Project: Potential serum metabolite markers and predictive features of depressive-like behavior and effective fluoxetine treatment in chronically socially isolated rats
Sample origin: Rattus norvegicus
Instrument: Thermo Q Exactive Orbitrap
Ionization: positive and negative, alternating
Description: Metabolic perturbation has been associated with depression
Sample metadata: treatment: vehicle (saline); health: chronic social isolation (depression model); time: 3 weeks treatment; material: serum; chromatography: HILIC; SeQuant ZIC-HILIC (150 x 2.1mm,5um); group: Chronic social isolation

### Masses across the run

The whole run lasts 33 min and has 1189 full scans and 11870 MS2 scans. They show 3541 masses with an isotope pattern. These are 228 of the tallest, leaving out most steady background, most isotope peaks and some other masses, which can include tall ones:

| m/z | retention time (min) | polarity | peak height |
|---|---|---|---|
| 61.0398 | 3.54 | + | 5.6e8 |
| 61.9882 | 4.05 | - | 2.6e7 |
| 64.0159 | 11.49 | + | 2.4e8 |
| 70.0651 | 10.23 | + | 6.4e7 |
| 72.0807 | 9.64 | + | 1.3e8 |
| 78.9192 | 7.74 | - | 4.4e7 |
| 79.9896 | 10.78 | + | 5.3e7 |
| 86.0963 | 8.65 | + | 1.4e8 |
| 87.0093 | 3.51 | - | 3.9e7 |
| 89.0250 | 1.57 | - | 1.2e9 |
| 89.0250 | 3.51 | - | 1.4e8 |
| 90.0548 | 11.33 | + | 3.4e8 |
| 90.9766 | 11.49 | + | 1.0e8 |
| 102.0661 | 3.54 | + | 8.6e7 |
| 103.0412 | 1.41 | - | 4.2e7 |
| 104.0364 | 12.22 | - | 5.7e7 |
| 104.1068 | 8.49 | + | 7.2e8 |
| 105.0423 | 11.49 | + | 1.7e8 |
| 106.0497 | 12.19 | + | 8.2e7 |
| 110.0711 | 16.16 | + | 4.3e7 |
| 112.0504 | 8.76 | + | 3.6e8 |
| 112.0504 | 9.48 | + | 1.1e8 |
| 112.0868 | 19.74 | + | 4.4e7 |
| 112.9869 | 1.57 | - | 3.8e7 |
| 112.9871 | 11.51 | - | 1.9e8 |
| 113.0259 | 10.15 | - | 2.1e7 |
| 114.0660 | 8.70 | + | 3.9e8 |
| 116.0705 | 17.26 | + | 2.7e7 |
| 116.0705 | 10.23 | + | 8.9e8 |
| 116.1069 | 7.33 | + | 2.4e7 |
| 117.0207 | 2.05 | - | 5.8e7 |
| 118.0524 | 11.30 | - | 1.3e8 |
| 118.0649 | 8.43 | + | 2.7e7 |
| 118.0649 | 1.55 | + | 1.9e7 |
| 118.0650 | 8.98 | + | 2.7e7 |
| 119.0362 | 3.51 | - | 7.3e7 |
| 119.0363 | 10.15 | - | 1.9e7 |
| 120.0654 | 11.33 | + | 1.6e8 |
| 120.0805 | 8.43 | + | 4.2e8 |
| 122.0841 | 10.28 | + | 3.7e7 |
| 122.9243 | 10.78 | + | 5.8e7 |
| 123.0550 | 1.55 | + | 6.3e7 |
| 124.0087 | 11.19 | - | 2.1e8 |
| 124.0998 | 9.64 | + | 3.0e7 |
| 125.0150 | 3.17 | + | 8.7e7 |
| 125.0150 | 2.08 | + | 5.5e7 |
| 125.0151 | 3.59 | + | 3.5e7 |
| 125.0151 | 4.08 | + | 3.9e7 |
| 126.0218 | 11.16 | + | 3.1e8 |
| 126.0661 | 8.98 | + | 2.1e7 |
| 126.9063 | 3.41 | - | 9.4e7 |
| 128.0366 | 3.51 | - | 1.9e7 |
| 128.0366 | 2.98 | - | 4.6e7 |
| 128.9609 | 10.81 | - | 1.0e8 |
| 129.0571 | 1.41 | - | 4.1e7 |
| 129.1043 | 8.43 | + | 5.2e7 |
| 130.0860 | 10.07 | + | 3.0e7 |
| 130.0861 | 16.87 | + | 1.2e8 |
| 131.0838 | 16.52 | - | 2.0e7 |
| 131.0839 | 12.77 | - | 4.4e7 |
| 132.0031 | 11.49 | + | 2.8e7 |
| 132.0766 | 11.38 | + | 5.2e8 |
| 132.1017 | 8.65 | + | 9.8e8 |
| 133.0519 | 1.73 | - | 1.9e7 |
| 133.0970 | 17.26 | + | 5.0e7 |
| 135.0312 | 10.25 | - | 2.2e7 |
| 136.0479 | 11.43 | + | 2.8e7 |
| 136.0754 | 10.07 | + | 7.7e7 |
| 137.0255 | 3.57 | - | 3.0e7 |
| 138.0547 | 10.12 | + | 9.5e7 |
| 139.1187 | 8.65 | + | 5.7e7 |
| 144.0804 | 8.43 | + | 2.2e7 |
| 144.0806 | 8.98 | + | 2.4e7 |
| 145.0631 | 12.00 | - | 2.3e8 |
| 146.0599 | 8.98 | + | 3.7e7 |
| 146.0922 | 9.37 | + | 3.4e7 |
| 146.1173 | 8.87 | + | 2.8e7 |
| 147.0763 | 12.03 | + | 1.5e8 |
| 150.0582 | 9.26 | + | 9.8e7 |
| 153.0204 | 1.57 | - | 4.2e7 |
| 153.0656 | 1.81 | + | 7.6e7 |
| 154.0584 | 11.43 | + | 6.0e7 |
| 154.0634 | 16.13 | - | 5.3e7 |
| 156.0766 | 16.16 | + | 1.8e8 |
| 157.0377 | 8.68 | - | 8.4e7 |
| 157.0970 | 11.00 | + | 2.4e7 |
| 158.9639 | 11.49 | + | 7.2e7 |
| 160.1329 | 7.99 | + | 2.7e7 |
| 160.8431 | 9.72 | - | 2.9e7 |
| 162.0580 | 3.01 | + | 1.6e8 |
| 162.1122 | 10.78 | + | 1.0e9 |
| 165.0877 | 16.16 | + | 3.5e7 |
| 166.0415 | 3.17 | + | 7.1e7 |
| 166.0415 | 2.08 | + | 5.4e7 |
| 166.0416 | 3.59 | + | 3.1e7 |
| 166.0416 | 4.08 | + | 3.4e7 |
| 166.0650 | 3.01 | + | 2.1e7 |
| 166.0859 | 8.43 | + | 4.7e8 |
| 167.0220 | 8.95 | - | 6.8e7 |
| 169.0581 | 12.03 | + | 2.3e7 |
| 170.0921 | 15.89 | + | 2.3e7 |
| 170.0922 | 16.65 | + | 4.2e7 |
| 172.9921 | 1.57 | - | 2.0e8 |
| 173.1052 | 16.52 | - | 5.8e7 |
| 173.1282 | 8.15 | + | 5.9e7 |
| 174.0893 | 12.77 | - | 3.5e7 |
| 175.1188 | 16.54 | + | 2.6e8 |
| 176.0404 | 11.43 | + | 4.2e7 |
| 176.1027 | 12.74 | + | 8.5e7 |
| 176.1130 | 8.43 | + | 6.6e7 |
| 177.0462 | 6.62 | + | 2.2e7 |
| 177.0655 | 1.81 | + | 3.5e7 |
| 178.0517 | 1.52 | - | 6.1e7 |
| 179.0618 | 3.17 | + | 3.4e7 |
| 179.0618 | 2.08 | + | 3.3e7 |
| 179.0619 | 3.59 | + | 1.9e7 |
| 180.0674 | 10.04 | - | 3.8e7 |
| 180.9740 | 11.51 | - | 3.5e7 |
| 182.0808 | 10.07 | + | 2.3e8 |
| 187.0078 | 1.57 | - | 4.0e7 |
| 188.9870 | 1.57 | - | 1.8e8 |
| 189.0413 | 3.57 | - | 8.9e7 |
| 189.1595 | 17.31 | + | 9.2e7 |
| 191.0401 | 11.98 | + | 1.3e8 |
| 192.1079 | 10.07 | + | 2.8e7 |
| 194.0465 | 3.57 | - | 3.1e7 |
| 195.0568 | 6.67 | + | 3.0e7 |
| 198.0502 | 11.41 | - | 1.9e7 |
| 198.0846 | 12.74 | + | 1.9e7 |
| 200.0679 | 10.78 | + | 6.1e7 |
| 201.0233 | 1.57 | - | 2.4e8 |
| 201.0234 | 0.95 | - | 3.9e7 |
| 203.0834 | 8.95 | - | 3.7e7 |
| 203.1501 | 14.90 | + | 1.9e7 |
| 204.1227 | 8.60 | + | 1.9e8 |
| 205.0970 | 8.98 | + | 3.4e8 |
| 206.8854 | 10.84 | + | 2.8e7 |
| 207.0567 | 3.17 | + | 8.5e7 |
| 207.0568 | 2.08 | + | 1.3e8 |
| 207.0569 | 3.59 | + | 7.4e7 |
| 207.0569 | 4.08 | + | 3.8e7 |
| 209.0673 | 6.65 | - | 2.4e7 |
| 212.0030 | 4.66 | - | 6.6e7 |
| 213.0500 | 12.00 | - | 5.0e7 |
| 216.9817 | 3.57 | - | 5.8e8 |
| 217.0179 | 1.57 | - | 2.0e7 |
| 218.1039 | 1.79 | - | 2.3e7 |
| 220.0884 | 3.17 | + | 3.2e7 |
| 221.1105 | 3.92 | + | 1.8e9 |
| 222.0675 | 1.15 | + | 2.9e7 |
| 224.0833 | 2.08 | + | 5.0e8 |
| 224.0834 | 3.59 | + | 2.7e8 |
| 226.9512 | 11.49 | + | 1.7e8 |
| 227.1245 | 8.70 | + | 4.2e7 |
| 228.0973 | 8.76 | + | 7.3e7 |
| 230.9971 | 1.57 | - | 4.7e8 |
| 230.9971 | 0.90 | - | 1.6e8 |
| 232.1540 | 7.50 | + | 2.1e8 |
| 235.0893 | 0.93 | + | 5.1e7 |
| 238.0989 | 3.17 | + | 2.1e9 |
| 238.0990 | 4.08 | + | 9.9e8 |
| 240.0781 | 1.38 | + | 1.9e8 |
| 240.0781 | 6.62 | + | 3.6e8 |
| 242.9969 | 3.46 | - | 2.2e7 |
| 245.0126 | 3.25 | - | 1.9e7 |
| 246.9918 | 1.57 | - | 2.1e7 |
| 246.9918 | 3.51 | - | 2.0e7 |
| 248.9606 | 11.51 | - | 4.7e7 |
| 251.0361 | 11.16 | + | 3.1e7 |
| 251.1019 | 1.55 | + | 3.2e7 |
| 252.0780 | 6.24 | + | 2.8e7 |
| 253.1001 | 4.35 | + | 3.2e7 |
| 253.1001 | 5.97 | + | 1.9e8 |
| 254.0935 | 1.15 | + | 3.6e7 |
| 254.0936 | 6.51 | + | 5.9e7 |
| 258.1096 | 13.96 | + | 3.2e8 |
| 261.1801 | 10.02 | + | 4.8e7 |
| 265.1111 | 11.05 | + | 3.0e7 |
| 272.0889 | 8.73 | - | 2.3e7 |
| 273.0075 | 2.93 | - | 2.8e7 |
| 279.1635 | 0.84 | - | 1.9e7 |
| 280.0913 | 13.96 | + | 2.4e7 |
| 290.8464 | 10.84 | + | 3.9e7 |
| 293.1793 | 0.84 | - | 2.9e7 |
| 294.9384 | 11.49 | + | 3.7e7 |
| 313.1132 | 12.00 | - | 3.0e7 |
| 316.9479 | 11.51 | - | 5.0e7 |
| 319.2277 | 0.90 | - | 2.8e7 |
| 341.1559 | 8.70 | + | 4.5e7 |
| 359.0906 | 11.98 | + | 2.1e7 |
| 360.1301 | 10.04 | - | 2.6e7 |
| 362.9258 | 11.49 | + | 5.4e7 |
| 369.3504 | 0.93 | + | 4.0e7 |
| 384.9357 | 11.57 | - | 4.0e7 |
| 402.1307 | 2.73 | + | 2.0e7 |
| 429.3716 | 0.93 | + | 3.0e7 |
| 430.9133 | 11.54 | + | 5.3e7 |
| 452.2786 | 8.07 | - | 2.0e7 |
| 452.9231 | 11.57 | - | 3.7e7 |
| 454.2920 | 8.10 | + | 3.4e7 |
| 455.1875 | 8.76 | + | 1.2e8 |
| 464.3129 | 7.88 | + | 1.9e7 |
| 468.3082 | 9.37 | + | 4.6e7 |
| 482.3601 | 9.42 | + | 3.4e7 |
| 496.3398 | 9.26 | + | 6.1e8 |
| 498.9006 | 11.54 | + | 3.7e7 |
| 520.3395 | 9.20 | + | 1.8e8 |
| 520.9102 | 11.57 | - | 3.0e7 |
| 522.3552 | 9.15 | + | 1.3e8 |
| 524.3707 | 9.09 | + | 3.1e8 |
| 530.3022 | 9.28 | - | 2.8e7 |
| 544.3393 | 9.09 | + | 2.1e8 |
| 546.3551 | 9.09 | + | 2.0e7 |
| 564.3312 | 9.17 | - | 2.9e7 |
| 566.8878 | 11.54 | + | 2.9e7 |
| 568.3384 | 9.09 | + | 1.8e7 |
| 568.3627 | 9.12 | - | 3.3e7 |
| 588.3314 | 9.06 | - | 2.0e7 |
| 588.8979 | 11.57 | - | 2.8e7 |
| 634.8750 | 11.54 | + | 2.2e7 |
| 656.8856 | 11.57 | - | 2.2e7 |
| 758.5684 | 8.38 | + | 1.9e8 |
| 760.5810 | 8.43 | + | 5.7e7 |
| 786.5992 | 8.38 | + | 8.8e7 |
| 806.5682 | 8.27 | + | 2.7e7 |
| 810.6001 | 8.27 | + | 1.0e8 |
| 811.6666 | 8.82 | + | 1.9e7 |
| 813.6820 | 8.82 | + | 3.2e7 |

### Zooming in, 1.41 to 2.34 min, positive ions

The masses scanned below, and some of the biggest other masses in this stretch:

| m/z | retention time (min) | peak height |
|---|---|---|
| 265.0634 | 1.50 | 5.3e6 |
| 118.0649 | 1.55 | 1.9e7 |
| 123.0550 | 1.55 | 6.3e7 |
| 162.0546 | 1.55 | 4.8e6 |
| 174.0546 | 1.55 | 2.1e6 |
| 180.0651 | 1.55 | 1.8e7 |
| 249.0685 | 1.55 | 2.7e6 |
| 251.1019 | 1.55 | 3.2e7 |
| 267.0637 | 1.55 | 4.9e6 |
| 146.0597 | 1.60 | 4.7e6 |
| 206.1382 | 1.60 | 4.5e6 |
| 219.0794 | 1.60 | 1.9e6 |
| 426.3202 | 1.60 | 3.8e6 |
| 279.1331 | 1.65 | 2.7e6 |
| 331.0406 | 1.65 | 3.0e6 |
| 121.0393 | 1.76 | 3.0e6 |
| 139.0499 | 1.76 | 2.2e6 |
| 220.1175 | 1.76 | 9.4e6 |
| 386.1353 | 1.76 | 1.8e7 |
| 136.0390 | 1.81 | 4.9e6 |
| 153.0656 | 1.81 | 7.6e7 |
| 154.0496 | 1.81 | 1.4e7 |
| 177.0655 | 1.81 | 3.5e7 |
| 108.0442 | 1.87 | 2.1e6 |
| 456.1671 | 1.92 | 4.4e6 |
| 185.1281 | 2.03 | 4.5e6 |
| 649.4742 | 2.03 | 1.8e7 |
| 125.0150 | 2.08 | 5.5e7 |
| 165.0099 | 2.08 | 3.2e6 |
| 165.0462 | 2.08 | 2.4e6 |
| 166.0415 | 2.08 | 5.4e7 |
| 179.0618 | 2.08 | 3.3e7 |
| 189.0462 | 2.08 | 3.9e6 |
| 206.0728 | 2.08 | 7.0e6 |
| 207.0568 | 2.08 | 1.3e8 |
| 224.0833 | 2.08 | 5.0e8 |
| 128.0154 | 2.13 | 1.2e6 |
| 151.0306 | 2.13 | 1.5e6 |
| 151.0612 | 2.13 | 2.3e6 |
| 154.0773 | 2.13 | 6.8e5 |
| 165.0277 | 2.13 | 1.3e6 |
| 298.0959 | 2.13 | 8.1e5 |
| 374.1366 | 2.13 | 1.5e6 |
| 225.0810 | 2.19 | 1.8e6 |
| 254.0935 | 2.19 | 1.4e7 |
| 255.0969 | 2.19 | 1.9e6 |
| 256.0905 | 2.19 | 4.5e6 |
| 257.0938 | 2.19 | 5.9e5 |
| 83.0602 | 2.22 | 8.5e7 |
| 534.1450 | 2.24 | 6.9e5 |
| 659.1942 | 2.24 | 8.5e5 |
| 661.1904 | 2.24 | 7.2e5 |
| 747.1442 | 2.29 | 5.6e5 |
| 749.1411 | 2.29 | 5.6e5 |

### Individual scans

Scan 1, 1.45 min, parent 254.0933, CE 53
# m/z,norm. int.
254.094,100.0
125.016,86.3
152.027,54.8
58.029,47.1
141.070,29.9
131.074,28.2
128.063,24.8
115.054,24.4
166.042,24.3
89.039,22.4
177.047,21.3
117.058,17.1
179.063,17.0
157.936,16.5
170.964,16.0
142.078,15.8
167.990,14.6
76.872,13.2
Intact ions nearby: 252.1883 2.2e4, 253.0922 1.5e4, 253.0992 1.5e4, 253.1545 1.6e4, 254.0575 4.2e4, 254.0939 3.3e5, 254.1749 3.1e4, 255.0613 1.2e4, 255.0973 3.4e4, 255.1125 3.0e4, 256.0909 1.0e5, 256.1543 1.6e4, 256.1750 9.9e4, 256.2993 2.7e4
C13H17ClNO2+; most likely C13H16ClNO2 as [M+H]+. No structure assigned. (p = 0.91).
Ranked candidates for C13H16ClNO2 [M+H]+:
- Cyclohexanone, 2-(2-chlorophenyl)-6-hydroxy-2-(methylamino), CNC1(c2ccccc2Cl)CCCC(O)C1=O, p=11%
- something else, p=89%
Assigned peaks:
- m/z 58.029 C2H4NO+ (loss of C11H13ClO)
- m/z 89.039 C7H5+ (loss of C6H12ClNO2)
- m/z 115.054 C9H7+ (loss of C4H10ClNO2)
- m/z 117.058 C8H7N+•
- m/z 125.016 C7H6Cl+ (loss of C6H11NO2)
- m/z 128.063 C10H8+•
- m/z 131.074 C9H9N+•
- m/z 141.070 C11H9+
- m/z 142.078 C11H10+•
- m/z 152.027 C8H7ClN+ (loss of C5H10O2)
- m/z 166.042 C9H9ClN+ (loss of C4H8O2)
- m/z 177.047 C11H10Cl+ (loss of C2H7NO2)
- m/z 179.063 C11H12Cl+ (loss of C2H5NO2)
- m/z 254.094 C13H17ClNO2+ precursor

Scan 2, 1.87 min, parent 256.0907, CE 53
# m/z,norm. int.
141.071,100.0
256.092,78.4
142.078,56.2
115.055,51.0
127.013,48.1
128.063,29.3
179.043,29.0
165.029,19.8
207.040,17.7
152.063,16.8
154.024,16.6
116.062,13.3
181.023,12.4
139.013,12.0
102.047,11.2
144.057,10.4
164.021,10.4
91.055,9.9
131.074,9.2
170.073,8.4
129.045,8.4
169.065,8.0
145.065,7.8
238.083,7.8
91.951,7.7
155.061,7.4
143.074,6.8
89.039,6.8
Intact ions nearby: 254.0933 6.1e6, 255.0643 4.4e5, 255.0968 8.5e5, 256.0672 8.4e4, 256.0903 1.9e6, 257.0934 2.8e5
C13H17ClNO2+; most likely C13H16ClNO2 as [M+H]+. No structure assigned. The selected precursor is its M+2 isotope peak. (p = 0.77)

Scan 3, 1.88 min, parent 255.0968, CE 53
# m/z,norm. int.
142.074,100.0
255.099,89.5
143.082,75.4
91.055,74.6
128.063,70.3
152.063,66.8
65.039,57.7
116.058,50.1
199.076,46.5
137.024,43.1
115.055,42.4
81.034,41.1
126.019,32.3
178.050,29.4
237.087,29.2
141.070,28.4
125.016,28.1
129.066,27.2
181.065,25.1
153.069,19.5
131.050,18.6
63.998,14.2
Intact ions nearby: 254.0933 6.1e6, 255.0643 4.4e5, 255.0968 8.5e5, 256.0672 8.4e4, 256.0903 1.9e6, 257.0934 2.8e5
C13H17ClNO2+; most likely C13H16ClNO2 as [M+H]+. No structure assigned. The selected precursor is its M+1 isotope peak. (p = 0.81)

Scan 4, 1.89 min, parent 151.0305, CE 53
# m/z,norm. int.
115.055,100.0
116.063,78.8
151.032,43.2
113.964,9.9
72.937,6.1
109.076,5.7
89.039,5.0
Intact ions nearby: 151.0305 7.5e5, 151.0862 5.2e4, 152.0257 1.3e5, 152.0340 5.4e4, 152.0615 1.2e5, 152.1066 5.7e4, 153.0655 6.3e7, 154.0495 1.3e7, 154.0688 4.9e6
The ion is C9H8Cl+. (p = 0.99).
Assigned peaks:
- m/z 89.039 C7H5+ (loss of C2H3Cl)
- m/z 115.055 C9H7+ (loss of HCl)
- m/z 116.063 C9H8+•
- m/z 151.032 C9H8Cl+ precursor

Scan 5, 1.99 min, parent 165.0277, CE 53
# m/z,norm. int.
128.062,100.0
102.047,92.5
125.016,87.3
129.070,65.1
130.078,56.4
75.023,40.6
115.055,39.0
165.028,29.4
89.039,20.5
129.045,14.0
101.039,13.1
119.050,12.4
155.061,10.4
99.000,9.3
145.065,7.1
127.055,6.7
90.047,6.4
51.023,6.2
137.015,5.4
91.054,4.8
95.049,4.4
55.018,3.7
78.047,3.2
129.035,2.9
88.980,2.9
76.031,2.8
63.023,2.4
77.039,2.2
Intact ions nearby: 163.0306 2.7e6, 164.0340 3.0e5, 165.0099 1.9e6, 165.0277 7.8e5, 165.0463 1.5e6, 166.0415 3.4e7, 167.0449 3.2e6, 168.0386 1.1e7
C10H8Cl+; most likely C10H7Cl as [M+H]+. No structure assigned. The selected precursor is its M+2 isotope peak. (p = 0.87) The spectrum may be mixed.

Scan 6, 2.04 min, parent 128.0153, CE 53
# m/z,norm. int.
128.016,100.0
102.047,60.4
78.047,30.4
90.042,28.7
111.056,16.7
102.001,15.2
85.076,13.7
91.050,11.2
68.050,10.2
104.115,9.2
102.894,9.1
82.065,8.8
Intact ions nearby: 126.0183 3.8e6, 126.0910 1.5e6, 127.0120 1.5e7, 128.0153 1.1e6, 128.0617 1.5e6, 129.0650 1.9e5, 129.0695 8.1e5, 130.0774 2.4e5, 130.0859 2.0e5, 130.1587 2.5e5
No confident match or formula. The spectrum may be mixed.

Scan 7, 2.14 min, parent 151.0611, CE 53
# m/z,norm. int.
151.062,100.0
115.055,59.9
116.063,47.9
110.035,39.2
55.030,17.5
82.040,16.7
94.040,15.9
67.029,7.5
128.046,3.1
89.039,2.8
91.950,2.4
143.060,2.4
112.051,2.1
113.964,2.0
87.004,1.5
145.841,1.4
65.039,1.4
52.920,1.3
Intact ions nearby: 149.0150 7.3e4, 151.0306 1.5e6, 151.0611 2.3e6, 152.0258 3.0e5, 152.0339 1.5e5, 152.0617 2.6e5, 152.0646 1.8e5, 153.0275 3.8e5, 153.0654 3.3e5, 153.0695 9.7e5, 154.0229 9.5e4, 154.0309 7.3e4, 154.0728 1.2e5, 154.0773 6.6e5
The ion is C6H7N4O+.

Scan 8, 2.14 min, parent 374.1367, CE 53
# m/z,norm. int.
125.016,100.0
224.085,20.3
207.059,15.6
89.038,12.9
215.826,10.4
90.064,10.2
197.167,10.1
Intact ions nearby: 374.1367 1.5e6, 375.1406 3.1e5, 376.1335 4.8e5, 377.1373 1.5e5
Formula candidates: C17H25ClNO6+ 0.09.

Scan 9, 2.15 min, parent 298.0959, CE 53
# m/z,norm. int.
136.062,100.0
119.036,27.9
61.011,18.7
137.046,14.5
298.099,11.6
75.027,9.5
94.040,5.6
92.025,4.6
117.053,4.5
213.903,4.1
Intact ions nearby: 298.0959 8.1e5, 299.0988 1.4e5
Neutral formula C11H15N5O3S ([M+H]+); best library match 5'-methylthioadenosine, SMILES CSCC1OC(n2cnc3c(N)ncnc32)C(O)C1O. Class: Nucleosides, nucleotides, and analogues / 5-deoxyribonucleosides.
Assigned peaks:
- m/z 61.011 C2H5S+
- m/z 75.027 C3H7S+
- m/z 92.025 C4H2N3+
- m/z 94.040 C4H4N3+
- m/z 119.036 C5H3N4+ (loss of C6H13NO3S)
- m/z 136.062 C5H6N5+ protonated adenine
- m/z 137.046 C5H5N4O+ (loss of C6H11NO2S)
- m/z 298.099 C11H16N5O3S+ precursor

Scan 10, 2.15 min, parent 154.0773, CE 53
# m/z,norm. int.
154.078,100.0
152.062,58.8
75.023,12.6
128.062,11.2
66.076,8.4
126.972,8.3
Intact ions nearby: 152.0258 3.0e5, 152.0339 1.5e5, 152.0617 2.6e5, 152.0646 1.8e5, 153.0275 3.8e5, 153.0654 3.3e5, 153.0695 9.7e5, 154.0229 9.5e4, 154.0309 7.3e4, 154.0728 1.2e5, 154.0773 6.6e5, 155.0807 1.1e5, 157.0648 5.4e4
Formula candidates: C7H9FN3+ 0.20.

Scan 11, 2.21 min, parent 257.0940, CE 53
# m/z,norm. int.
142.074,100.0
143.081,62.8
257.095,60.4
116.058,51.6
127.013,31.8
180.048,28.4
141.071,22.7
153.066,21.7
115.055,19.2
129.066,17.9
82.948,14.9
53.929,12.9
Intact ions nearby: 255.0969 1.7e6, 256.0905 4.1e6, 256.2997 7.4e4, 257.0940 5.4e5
Not annotated.

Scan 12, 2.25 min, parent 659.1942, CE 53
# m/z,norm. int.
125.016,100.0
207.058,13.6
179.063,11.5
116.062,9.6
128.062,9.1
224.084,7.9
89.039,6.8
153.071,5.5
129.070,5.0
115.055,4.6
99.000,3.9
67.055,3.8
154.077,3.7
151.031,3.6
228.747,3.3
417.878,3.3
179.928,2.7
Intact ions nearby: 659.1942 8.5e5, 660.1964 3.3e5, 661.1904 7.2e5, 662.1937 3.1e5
Formula candidates: C25H40O18P+ 0.40; C26H40ClO17+ 0.15.

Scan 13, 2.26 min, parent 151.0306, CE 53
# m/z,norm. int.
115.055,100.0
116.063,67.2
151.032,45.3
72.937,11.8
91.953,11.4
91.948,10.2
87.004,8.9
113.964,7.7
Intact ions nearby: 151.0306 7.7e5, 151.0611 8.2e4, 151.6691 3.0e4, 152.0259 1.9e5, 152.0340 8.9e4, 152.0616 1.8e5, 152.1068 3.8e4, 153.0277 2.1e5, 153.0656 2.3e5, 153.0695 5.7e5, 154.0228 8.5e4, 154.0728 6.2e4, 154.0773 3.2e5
The ion is C9H8Cl+. (p = 0.99).
Assigned peaks:
- m/z 115.055 C9H7+ (loss of HCl)
- m/z 116.063 C9H8+•
- m/z 151.032 C9H8Cl+ precursor

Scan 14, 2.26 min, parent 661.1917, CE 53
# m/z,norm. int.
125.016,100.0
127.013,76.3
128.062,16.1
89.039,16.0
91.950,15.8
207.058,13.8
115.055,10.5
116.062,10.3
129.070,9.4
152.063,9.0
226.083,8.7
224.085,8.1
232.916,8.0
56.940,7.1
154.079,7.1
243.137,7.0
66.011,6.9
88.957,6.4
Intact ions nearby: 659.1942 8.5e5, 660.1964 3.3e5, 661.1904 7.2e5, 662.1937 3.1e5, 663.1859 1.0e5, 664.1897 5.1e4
Unknown.

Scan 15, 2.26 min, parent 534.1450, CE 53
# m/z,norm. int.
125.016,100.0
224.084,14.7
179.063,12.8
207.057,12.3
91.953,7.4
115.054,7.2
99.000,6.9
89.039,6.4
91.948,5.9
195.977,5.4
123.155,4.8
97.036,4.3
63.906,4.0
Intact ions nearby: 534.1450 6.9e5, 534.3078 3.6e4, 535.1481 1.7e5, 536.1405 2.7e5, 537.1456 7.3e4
Formula candidates: C25H29ClN3O6S+ 0.14.

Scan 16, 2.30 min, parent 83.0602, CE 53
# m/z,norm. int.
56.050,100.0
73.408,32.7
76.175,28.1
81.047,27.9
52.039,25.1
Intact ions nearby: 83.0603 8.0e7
C4H7N2+; most likely C4H6N2 as [M+H]+. No structure assigned.

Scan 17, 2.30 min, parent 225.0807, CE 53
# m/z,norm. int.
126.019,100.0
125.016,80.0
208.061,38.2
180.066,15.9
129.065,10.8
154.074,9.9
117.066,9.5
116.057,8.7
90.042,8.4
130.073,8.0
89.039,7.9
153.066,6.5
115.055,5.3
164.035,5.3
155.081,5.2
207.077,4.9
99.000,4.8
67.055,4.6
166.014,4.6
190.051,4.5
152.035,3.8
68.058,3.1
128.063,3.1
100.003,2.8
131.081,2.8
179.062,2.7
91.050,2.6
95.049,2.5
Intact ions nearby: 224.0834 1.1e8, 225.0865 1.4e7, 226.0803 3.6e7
Not annotated. The spectrum may be mixed.

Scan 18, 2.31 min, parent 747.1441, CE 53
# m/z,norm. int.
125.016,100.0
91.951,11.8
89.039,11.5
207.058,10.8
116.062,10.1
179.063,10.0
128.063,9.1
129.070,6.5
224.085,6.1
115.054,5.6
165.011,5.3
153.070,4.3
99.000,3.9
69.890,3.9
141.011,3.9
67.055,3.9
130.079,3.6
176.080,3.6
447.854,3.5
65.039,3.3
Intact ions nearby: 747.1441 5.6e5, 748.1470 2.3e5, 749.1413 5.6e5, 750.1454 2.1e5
No confident match or formula.

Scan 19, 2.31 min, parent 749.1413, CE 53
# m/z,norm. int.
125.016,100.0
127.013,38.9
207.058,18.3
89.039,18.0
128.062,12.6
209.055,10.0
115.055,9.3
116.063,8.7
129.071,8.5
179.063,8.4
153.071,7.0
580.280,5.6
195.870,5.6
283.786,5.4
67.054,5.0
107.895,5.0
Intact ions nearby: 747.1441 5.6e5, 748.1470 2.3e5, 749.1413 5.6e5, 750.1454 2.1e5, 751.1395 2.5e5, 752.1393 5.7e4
No confident match or formula.

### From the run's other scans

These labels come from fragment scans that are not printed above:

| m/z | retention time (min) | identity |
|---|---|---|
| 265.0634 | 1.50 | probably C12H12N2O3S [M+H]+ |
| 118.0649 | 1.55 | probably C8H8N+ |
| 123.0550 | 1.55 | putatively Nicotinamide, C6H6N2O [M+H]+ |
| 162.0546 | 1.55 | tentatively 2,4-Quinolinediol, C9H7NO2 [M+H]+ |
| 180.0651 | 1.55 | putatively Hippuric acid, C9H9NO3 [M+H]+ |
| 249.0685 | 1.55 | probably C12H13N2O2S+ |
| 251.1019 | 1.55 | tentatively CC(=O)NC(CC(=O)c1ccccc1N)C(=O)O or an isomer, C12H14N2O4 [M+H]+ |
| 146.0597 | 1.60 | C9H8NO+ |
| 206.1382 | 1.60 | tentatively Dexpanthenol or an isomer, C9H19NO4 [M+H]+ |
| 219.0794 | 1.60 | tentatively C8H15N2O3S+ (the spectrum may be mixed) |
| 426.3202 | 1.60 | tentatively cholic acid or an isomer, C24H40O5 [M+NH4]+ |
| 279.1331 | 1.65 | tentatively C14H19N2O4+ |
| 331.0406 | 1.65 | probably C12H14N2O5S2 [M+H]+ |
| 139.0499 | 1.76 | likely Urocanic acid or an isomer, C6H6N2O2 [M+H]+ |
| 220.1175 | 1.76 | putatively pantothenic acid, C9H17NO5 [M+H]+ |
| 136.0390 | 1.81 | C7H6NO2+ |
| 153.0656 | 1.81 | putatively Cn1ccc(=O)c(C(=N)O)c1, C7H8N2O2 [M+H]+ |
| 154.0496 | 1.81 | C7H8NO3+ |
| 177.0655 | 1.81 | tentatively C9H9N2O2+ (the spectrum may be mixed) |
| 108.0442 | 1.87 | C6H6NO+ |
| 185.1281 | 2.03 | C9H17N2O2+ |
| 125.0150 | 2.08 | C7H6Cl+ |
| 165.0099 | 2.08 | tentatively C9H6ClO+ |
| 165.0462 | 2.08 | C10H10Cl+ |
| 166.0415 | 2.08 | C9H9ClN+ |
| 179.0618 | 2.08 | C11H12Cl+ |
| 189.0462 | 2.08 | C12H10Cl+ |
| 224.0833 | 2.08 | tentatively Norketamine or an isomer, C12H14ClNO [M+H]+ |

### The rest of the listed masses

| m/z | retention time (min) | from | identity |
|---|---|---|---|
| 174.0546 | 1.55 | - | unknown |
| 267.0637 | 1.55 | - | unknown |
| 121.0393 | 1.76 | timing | probably [M+H-H2O]+ of the molecule that gives 139.0499 (likely Urocanic acid or an isomer) |
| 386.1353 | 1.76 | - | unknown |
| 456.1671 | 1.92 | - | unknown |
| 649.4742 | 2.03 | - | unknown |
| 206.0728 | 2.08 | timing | probably [M+H-H2O]+ of the molecule that gives 224.0833 (tentatively Norketamine or an isomer) |
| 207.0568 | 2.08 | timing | probably [M+H-NH3]+ of the molecule that gives 224.0833 (tentatively Norketamine or an isomer) |
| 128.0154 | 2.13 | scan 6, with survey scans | probably an isotope peak of 125.0150 |
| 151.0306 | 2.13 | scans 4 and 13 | C9H8Cl+ |
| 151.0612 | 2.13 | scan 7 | probably C6H7N4O+ |
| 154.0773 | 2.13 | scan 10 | unknown |
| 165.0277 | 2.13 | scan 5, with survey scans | probably an isotope peak of 163.0306 |
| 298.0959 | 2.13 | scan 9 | putatively 5'-methylthioadenosine, C11H15N5O3S [M+H]+ |
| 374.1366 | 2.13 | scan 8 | unknown |
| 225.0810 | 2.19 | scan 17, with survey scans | probably an isotope peak of 224.0833 |
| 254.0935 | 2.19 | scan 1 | probably C13H16ClNO2 [M+H]+ |
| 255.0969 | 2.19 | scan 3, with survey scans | probably an isotope peak of 254.0935 |
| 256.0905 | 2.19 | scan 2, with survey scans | probably an isotope peak of 254.0935 |
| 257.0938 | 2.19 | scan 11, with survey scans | probably an isotope peak of 254.0935 |
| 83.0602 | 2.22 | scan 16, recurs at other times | probably C4H6N2 [M+H]+ (perhaps background, or a peak's tail) |
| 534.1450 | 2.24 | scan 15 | unknown |
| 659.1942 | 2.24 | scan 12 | unknown |
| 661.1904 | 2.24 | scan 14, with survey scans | probably an isotope peak of 659.1942 |
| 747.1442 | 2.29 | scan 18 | unknown |
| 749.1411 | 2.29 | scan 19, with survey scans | probably an isotope peak of 747.1442 |

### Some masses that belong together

- At 1.76 min, 2 masses probably come from one molecule, likely Urocanic acid or an isomer (C6H6N2O2): 139.0499 [M+H]+ and 121.0393 [M+H-H2O]+.
- At 2.08 min, 3 masses probably come from one molecule, tentatively Norketamine or an isomer (C12H14ClNO): 224.0833 [M+H]+, 206.0728 [M+H-H2O]+ and 207.0568 [M+H-NH3]+.